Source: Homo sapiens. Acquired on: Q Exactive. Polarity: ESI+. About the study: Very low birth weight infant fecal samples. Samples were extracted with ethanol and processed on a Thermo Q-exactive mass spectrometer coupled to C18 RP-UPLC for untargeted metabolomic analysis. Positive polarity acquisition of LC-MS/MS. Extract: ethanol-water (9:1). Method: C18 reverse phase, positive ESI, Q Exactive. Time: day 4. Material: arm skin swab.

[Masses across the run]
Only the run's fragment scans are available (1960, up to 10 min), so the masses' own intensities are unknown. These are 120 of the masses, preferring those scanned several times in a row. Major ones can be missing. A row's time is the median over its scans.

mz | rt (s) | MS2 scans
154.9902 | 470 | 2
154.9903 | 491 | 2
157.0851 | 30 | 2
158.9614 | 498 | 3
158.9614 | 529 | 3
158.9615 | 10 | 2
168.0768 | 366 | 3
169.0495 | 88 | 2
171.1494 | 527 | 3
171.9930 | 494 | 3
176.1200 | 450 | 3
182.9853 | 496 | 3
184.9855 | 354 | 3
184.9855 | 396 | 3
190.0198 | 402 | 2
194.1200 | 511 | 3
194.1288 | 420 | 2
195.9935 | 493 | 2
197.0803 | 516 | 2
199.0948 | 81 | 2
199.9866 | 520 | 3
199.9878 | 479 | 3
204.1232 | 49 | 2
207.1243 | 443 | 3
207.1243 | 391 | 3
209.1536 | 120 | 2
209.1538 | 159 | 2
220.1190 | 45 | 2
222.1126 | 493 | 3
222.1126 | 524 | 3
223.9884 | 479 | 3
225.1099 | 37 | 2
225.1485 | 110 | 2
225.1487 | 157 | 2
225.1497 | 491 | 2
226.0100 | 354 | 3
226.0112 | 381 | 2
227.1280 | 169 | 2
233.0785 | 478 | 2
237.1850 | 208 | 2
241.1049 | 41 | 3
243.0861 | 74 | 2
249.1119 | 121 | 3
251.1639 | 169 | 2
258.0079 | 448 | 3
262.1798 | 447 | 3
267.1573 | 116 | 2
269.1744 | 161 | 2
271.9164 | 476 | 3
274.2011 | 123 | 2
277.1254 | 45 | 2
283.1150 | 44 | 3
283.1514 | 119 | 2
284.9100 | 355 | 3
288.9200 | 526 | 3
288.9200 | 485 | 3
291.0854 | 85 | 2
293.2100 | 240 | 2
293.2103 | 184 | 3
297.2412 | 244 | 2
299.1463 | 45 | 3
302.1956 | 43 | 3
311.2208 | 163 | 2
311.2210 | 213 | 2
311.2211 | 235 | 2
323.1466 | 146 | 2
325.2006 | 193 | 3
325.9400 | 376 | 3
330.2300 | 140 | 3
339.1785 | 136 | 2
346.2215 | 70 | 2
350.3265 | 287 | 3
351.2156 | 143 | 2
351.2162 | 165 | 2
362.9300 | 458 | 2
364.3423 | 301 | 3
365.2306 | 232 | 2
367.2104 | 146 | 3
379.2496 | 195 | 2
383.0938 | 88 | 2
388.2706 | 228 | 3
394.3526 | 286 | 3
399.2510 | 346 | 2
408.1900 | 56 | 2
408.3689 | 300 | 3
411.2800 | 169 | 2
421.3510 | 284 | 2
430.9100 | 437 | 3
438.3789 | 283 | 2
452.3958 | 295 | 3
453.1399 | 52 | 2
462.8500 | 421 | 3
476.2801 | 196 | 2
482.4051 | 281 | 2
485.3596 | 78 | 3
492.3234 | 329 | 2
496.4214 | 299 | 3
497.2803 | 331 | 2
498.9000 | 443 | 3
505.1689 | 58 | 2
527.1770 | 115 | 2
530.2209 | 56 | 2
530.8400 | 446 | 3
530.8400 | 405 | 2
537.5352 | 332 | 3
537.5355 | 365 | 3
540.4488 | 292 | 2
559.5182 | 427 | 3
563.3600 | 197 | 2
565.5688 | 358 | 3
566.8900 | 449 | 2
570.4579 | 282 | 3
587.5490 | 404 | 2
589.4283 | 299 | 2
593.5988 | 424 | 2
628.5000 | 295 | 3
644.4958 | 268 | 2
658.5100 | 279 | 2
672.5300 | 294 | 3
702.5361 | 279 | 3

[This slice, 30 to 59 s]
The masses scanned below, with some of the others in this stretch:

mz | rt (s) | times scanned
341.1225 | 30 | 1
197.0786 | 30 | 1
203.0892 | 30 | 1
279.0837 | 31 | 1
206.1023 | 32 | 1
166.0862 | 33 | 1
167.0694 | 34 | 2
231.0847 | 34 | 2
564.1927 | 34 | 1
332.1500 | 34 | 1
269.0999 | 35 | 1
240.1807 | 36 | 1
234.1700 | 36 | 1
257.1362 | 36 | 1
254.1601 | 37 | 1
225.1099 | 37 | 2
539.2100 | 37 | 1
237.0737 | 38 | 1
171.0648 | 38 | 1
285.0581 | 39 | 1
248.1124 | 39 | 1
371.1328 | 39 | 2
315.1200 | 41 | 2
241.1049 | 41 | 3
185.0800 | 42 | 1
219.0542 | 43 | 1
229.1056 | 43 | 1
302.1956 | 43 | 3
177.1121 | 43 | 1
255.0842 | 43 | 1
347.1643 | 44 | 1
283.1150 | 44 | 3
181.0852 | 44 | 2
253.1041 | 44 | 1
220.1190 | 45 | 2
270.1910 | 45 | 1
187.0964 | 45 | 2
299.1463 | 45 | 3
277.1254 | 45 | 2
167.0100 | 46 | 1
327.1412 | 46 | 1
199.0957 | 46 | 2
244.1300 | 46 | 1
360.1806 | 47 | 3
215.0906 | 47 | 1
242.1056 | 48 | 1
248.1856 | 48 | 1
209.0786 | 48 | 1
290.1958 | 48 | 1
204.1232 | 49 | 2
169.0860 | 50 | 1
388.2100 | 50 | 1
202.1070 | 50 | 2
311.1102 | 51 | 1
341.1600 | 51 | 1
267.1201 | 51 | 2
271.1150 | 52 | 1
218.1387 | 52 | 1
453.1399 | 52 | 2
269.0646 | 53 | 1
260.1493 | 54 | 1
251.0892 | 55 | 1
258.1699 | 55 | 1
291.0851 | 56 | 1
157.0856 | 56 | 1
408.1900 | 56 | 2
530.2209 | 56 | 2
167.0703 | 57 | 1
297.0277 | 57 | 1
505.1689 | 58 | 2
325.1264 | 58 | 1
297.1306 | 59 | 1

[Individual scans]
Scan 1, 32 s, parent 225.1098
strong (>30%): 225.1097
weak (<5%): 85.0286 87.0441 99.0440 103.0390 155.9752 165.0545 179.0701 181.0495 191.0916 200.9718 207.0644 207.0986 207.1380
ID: Precursor loses H2O to 207.0986. Low-mass fragments fit 103.0390 C4H7O3+, 87.0441 C4H7O2+, 85.0286 C4H5O2+.

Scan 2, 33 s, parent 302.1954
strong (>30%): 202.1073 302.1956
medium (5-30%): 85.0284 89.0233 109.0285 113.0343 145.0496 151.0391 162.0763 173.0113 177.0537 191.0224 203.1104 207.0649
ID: Tentatively CC1(C)CC(OC(=O)CCC(=O)O)CC(C)(C)N1CCO (C15H27NO5, [M+H]+). This scan alone may not settle the call. (p = 0.57).
Possible structures for C15H27NO5 [M+H]+ (probability):
  CC1(C)CC(OC(=O)CCC(=O)O)CC(C)(C)N1CCO 57%
  something else 43%
Peaks:
  85.0284 = C4H5O2+
  89.0233 = C3H5O3+
  109.0285 = C6H5O2+
  145.0496 = C6H9O4+
  151.0391 = C8H7O3+
  162.0763 = C6H12NO4+
  202.1073 = C9H16NO4+
  302.1956 = precursor

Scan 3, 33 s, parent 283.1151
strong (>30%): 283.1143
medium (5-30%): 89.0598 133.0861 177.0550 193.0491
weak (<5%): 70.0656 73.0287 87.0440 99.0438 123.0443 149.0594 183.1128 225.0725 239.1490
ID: Low-mass fragments fit 133.0861 C6H13O3+, 89.0598 C4H9O2+, 87.0440 C4H7O2+, 73.0287 C3H5O2+, 70.0656 C4H8N+.

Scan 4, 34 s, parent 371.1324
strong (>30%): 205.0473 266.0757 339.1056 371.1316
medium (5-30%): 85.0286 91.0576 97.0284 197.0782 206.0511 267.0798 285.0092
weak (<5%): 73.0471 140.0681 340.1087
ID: Precursor loses CH4O to 339.1056. Low-mass fragments fit 85.0286 C4H5O2+.

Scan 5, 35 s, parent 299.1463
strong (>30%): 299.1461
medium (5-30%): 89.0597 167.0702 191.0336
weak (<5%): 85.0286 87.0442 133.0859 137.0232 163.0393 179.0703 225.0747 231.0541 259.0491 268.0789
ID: Low-mass fragments fit 89.0597 C4H9O2+, 87.0442 C4H7O2+, 85.0286 C4H5O2+.

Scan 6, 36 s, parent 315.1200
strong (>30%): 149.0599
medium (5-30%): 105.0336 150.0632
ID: Candidate ion formulas, none certain: C13H19N2O7+ 0.09.

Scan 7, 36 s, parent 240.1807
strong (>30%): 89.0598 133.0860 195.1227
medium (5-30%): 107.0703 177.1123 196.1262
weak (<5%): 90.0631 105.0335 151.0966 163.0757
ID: [M+NH4]+ of C10H22O5, probably 3,6,9,12-Tetraoxatetradecan-1-ol, CCOCCOCCOCCOCCO. (p = 0.73). Class: Organooxygen compounds.
Possible structures for C10H22O5 [M+NH4]+ (probability):
  3,6,9,12-Tetraoxatetradecan-1-ol, CCOCCOCCOCCOCCO 73%
  something else 27%
Peaks:
  89.0598 = C4H9O2+
  107.0703 = C4H11O3+ (piece *OCCOCCO)
  151.0966 = C6H15O4+ (piece *OCCOCCOCCO)
  177.1123 = C8H17O4+
  195.1227 = C8H19O5+

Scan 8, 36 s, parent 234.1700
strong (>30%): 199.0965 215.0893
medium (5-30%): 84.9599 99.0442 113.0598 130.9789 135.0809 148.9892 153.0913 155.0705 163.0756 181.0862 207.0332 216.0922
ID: Ion C11H24NO4+, likely [M+NH4]+ of C11H20O4; structure open. Much of the strong signal is not assigned to this ion.

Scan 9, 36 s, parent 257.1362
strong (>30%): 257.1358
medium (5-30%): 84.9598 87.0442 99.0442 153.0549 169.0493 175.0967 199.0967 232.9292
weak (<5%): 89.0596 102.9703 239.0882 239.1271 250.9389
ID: Low-mass fragments fit 89.0596 C4H9O2+, 87.0442 C4H7O2+.

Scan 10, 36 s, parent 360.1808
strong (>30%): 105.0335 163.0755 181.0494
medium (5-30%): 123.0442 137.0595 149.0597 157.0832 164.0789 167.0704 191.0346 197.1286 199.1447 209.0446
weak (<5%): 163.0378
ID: Ion formula C20H26NO5+; adduct and structure open. (p = 0.91).
Peaks:
  105.0335 = C7H5O+
  123.0442 = C7H7O2+
  137.0595 = C8H9O2+
  149.0597 = C9H9O2+
  163.0755 = C10H11O2+
  167.0704 = C9H11O3+
  181.0494 = C9H9O4+
  191.0346 = C10H7O4+
  209.0446 = C10H9O5+

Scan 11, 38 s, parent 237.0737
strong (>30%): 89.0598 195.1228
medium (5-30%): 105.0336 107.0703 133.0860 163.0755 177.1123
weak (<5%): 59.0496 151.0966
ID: Best ion formula, uncertain: C10H14NaO5+. Another ion of the same compound would help confirm this. Much of the strong signal is not assigned to this ion.

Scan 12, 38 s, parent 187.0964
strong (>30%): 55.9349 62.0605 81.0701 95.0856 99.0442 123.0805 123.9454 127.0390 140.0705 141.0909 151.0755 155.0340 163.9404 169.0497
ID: Ion C9H15O4+, likely [M+H]+ of C9H14O4; structure open. (p = 0.96).
Peaks:
  81.0701 = C6H9+
  95.0856 = C7H11+
  99.0442 = C5H7O2+
  123.0805 = C8H11O+
  127.0390 = C6H7O3+
  141.0909 = C8H13O2+
  151.0755 = C9H11O2+

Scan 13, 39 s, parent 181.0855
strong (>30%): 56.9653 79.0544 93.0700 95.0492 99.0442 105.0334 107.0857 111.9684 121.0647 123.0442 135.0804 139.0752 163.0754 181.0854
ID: Ion formula C10H13O3+; adduct and structure open. (p = 0.99).
Peaks:
  79.0544 = C6H7+
  93.0700 = C7H9+
  95.0492 = C6H7O+
  99.0442 = C5H7O2+
  105.0334 = C7H5O+
  107.0857 = C8H11+
  121.0647 = C8H9O+
  123.0442 = C7H7O2+
  135.0804 = C9H11O+
  139.0752 = C8H11O2+
  163.0754 = C10H11O2+
  181.0854 = precursor

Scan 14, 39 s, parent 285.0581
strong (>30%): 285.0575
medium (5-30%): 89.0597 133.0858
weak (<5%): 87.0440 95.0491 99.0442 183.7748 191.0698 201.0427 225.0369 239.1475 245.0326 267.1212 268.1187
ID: Precursor loses C2H4O2 to 225.0369. Low-mass fragments fit 89.0597 C4H9O2+, 87.0440 C4H7O2+.

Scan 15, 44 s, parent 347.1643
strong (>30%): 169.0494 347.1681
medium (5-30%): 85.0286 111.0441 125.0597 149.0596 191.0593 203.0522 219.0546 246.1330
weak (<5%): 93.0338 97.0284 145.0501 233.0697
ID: Low-mass fragments fit 93.0338 C6H5O+, 85.0286 C4H5O2+.

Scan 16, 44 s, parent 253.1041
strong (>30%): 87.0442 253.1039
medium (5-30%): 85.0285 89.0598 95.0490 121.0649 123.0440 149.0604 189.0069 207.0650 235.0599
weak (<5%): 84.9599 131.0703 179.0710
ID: Ion formula C11H18NaO5+; adduct and structure open. Another ion of the same compound would help confirm this. (p = 0.93).
Peaks:
  85.0285 = C4H5O2+
  87.0442 = C4H7O2+
  89.0598 = C4H9O2+
  95.0490 = C6H7O+
  121.0649 = C8H9O+
  123.0440 = C7H7O2+
  131.0703 = C6H11O3+
  149.0604 = C9H9O2+
  179.0710 = C10H11O3+
  253.1039 = precursor

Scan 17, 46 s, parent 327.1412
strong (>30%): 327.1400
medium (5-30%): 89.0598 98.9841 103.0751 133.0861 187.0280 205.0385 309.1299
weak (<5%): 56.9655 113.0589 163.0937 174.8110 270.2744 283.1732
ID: Best ion formula, uncertain: C14H24NaO7+. The call may need more than this one scan. (p = 0.54).
Peaks:
  89.0598 = C4H9O2+
  103.0751 = C5H11O2+
  113.0589 = C6H9O2+
  133.0861 = C6H13O3+
  309.1299 = C14H22NaO6+
  327.1400 = precursor

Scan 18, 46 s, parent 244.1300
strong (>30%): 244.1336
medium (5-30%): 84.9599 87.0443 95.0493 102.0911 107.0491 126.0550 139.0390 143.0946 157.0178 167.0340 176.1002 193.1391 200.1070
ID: Low-mass fragments fit 87.0443 C4H7O2+.

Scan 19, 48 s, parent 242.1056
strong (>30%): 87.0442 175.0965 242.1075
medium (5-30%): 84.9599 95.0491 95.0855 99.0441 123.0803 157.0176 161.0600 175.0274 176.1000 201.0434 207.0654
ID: Low-mass fragments fit 95.0855 C7H11+. Candidate ion formulas, none certain: C8H20NO5S+ 0.42.

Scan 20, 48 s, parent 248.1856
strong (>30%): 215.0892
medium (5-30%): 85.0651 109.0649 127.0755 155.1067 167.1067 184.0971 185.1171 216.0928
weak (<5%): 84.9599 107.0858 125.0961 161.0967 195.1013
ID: Ion C12H26NO4+, likely [M+NH4]+ of C12H22O4; structure open.

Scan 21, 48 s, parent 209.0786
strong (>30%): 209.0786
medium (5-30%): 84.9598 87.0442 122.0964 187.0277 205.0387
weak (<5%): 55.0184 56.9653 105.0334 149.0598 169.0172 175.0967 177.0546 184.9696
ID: Elutes with scan 12, and together they fit one molecule, C9H14O4, as [M+H]+ there and [M+Na]+ here. That would make the ion C9H14NaO4+.

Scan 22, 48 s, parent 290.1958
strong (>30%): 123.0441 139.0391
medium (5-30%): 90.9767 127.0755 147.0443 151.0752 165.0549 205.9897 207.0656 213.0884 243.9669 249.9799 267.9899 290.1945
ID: Best ion formula, uncertain: C14H28NO5+. This scan alone may not settle the call. (p = 0.81).
Peaks:
  123.0441 = C7H7O2+
  127.0755 = C7H11O2+
  139.0391 = C7H7O3+
  147.0443 = C9H7O2+
  151.0752 = C9H11O2+
  290.1945 = precursor

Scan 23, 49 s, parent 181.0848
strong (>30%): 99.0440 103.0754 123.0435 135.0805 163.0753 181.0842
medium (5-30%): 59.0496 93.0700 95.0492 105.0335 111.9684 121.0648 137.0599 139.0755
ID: Precursor loses H2O to 163.0753, C2H2O to 139.0755, CH2O2 to 135.0805, C2H4O2 to 121.0648. Low-mass fragments fit 93.0700 C7H9+, 59.0496 C3H7O+.

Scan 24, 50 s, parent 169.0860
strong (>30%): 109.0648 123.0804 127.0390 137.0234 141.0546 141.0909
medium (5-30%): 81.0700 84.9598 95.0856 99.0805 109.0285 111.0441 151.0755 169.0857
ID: Appears at about the same time as scan 12, and the two masses fit one molecule, C9H14O4, as [M+H]+ there and [M+H-H2O]+ here. That would make the ion C9H13O3+.
Possible structures for C9H12O3 [M+H]+ (probability):
  Epoxyoxophorone, CC1(C)CC(=O)C2OC2(C)C1=O 10%
  8-oxaspiro[4.5]decane-7,9-dione, O=C1CC2(CCCC2)CC(=O)O1 6%
  something else 84%
Peaks:
  81.0700 = C6H9+
  95.0856 = C7H11+
  99.0805 = C6H11O+
  109.0285 = C6H5O2+
  109.0648 = C7H9O+
  111.0441 = C6H7O2+
  123.0804 = C8H11O+
  127.0390 = C6H7O3+
  141.0546 = C7H9O3+
  141.0909 = C8H13O2+
  151.0755 = C9H11O2+
  169.0857 = precursor

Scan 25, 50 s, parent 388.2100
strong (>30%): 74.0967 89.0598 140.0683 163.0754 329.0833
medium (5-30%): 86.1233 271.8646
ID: Best ion formula, uncertain: C22H30NO5+. (p = 0.64).
Peaks:
  74.0967 = C4H12N+
  163.0754 = C10H11O2+

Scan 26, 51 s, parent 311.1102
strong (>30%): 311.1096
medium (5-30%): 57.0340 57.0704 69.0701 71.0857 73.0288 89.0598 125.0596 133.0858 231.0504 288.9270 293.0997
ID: Best ion formula, uncertain: C13H20NaO7+. Another ion of the same compound would help confirm this. (p = 0.53).
Peaks:
  57.0340 = C3H5O+
  57.0704 = C4H9+
  69.0701 = C5H9+
  71.0857 = C5H11+
  73.0288 = C3H5O2+
  89.0598 = C4H9O2+
  125.0596 = C7H9O2+
  133.0858 = C6H13O3+
  231.0504 = C9H11O7+
  293.0997 = C13H18NaO6+
  311.1096 = precursor

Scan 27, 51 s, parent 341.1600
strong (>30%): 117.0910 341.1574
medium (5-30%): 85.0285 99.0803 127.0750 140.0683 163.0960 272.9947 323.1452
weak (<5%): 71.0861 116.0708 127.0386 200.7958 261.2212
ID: Candidate ion formulas, none certain: C17H25O7+ 0.53. Top candidate: [M+H]+ of C17H24O7. If C17H25O7+: assigned product ions: 163.0960 C7H15O4+, 127.0750 C7H11O2+, 127.0386 C6H7O3+, 117.0910 C6H13O2+, 99.0803 C6H11O+, 85.0285 C4H5O2+, 71.0861 C5H11+.

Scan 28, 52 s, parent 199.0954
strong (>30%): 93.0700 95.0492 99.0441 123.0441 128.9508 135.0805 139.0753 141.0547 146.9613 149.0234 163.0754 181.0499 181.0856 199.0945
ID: Precursor loses H2O to 181.0856, 2 H2O to 163.0754, C2H4O2 to 139.0753, CH2O2 + H2O to 135.0805. Low-mass fragments fit 93.0700 C7H9+.

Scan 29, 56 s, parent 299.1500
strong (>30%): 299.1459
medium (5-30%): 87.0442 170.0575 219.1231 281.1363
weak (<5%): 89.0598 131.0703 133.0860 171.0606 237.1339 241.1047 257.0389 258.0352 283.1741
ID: Candidate ion formulas, none certain: C15H23O6+ 0.78. Top candidate: [M+H]+ of C15H22O6. If C15H23O6+: peaks explained: 219.1231 C10H19O5+, 133.0860 C6H13O3+, 131.0703 C6H11O3+, 89.0598 C4H9O2+, 87.0442 C4H7O2+.

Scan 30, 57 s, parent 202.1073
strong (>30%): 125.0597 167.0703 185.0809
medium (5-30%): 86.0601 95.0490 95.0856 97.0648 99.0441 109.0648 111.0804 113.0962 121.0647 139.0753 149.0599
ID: Ion formula C9H16NO4+; adduct and structure open. (p = 1.00).
Peaks:
  95.0490 = C6H7O+
  95.0856 = C7H11+
  97.0648 = C6H9O+
  99.0441 = C5H7O2+
  109.0648 = C7H9O+
  111.0804 = C7H11O+
  113.0962 = C7H13O+
  121.0647 = C8H9O+
  125.0597 = C7H9O2+
  139.0753 = C8H11O2+
  149.0599 = C9H9O2+
  167.0703 = C9H11O3+
  185.0809 = C9H13O4+

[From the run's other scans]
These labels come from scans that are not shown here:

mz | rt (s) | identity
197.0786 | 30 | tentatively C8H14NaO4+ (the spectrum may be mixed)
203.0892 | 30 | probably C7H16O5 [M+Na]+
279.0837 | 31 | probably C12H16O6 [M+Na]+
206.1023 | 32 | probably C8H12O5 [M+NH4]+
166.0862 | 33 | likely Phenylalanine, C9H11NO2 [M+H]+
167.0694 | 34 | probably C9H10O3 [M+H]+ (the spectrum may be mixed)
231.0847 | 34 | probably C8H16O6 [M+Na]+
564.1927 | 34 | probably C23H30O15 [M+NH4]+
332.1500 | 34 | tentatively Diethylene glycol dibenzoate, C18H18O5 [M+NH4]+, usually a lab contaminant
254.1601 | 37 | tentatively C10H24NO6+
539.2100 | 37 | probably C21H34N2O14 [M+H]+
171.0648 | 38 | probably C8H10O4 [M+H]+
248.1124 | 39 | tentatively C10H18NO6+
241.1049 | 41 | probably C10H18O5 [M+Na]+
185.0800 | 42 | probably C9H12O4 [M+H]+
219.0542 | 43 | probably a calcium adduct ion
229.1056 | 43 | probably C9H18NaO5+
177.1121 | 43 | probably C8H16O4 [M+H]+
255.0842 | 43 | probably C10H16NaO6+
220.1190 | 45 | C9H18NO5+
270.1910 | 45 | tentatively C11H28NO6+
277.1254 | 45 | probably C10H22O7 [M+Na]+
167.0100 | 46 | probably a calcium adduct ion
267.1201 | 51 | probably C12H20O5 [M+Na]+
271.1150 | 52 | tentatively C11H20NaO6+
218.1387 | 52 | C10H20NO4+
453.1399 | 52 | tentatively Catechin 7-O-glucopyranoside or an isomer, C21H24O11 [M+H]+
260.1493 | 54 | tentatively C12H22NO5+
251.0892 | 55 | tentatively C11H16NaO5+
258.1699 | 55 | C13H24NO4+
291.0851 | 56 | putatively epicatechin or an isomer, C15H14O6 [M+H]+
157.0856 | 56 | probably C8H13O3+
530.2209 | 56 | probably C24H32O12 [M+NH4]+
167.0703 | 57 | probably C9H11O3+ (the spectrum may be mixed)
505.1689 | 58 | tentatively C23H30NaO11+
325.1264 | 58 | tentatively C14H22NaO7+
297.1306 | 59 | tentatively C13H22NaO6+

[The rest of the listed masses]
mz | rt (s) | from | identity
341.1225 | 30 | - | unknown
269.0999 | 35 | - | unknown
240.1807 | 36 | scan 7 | likely 3,6,9,12-Tetraoxatetradecan-1-ol, C10H22O5 [M+NH4]+, usually a lab contaminant
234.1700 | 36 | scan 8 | probably C11H20O4 [M+NH4]+ (the spectrum may be mixed)
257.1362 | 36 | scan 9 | unknown
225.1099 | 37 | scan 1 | unknown
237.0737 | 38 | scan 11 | tentatively C10H14NaO5+ (the spectrum may be mixed)
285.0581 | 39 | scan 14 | unknown
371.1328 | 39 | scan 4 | unknown
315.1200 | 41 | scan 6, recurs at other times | unknown (perhaps background, or a peak's tail)
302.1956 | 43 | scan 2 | tentatively CC1(C)CC(OC(=O)CCC(=O)O)CC(C)(C)N1CCO, C15H27NO5 [M+H]+, usually a lab contaminant
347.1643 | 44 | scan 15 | unknown
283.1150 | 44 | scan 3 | unknown
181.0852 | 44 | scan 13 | C10H13O3+
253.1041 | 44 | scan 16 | probably C11H18NaO5+
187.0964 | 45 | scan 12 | probably C9H14O4 [M+H]+
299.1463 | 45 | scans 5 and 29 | unknown
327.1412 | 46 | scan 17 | tentatively C14H24NaO7+
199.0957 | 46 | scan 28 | unknown
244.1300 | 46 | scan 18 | unknown
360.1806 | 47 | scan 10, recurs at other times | C20H26NO5+ (perhaps background, or a peak's tail)
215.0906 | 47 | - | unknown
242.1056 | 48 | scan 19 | unknown
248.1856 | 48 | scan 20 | probably C12H22O4 [M+NH4]+
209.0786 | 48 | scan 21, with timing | probably [M+Na]+ of the molecule that gives 187.0964 (C9H14O4)
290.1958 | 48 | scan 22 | tentatively C14H28NO5+
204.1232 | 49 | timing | probably [M+NH4]+ of the molecule that gives 187.0964 (C9H14O4)
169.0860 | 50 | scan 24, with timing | probably [M+H-H2O]+ of the molecule that gives 187.0964 (C9H14O4)
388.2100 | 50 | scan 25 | tentatively C22H30NO5+
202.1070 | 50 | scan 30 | C9H16NO4+
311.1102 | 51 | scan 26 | tentatively C13H20NaO7+
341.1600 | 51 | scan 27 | unknown
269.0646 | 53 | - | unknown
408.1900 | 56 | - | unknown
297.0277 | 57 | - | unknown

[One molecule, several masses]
- At 45 s, 4 masses probably come from one molecule, C9H14O4: 187.0964 [M+H]+, 209.0786 [M+Na]+, 204.1232 [M+NH4]+ and 169.0860 [M+H-H2O]+.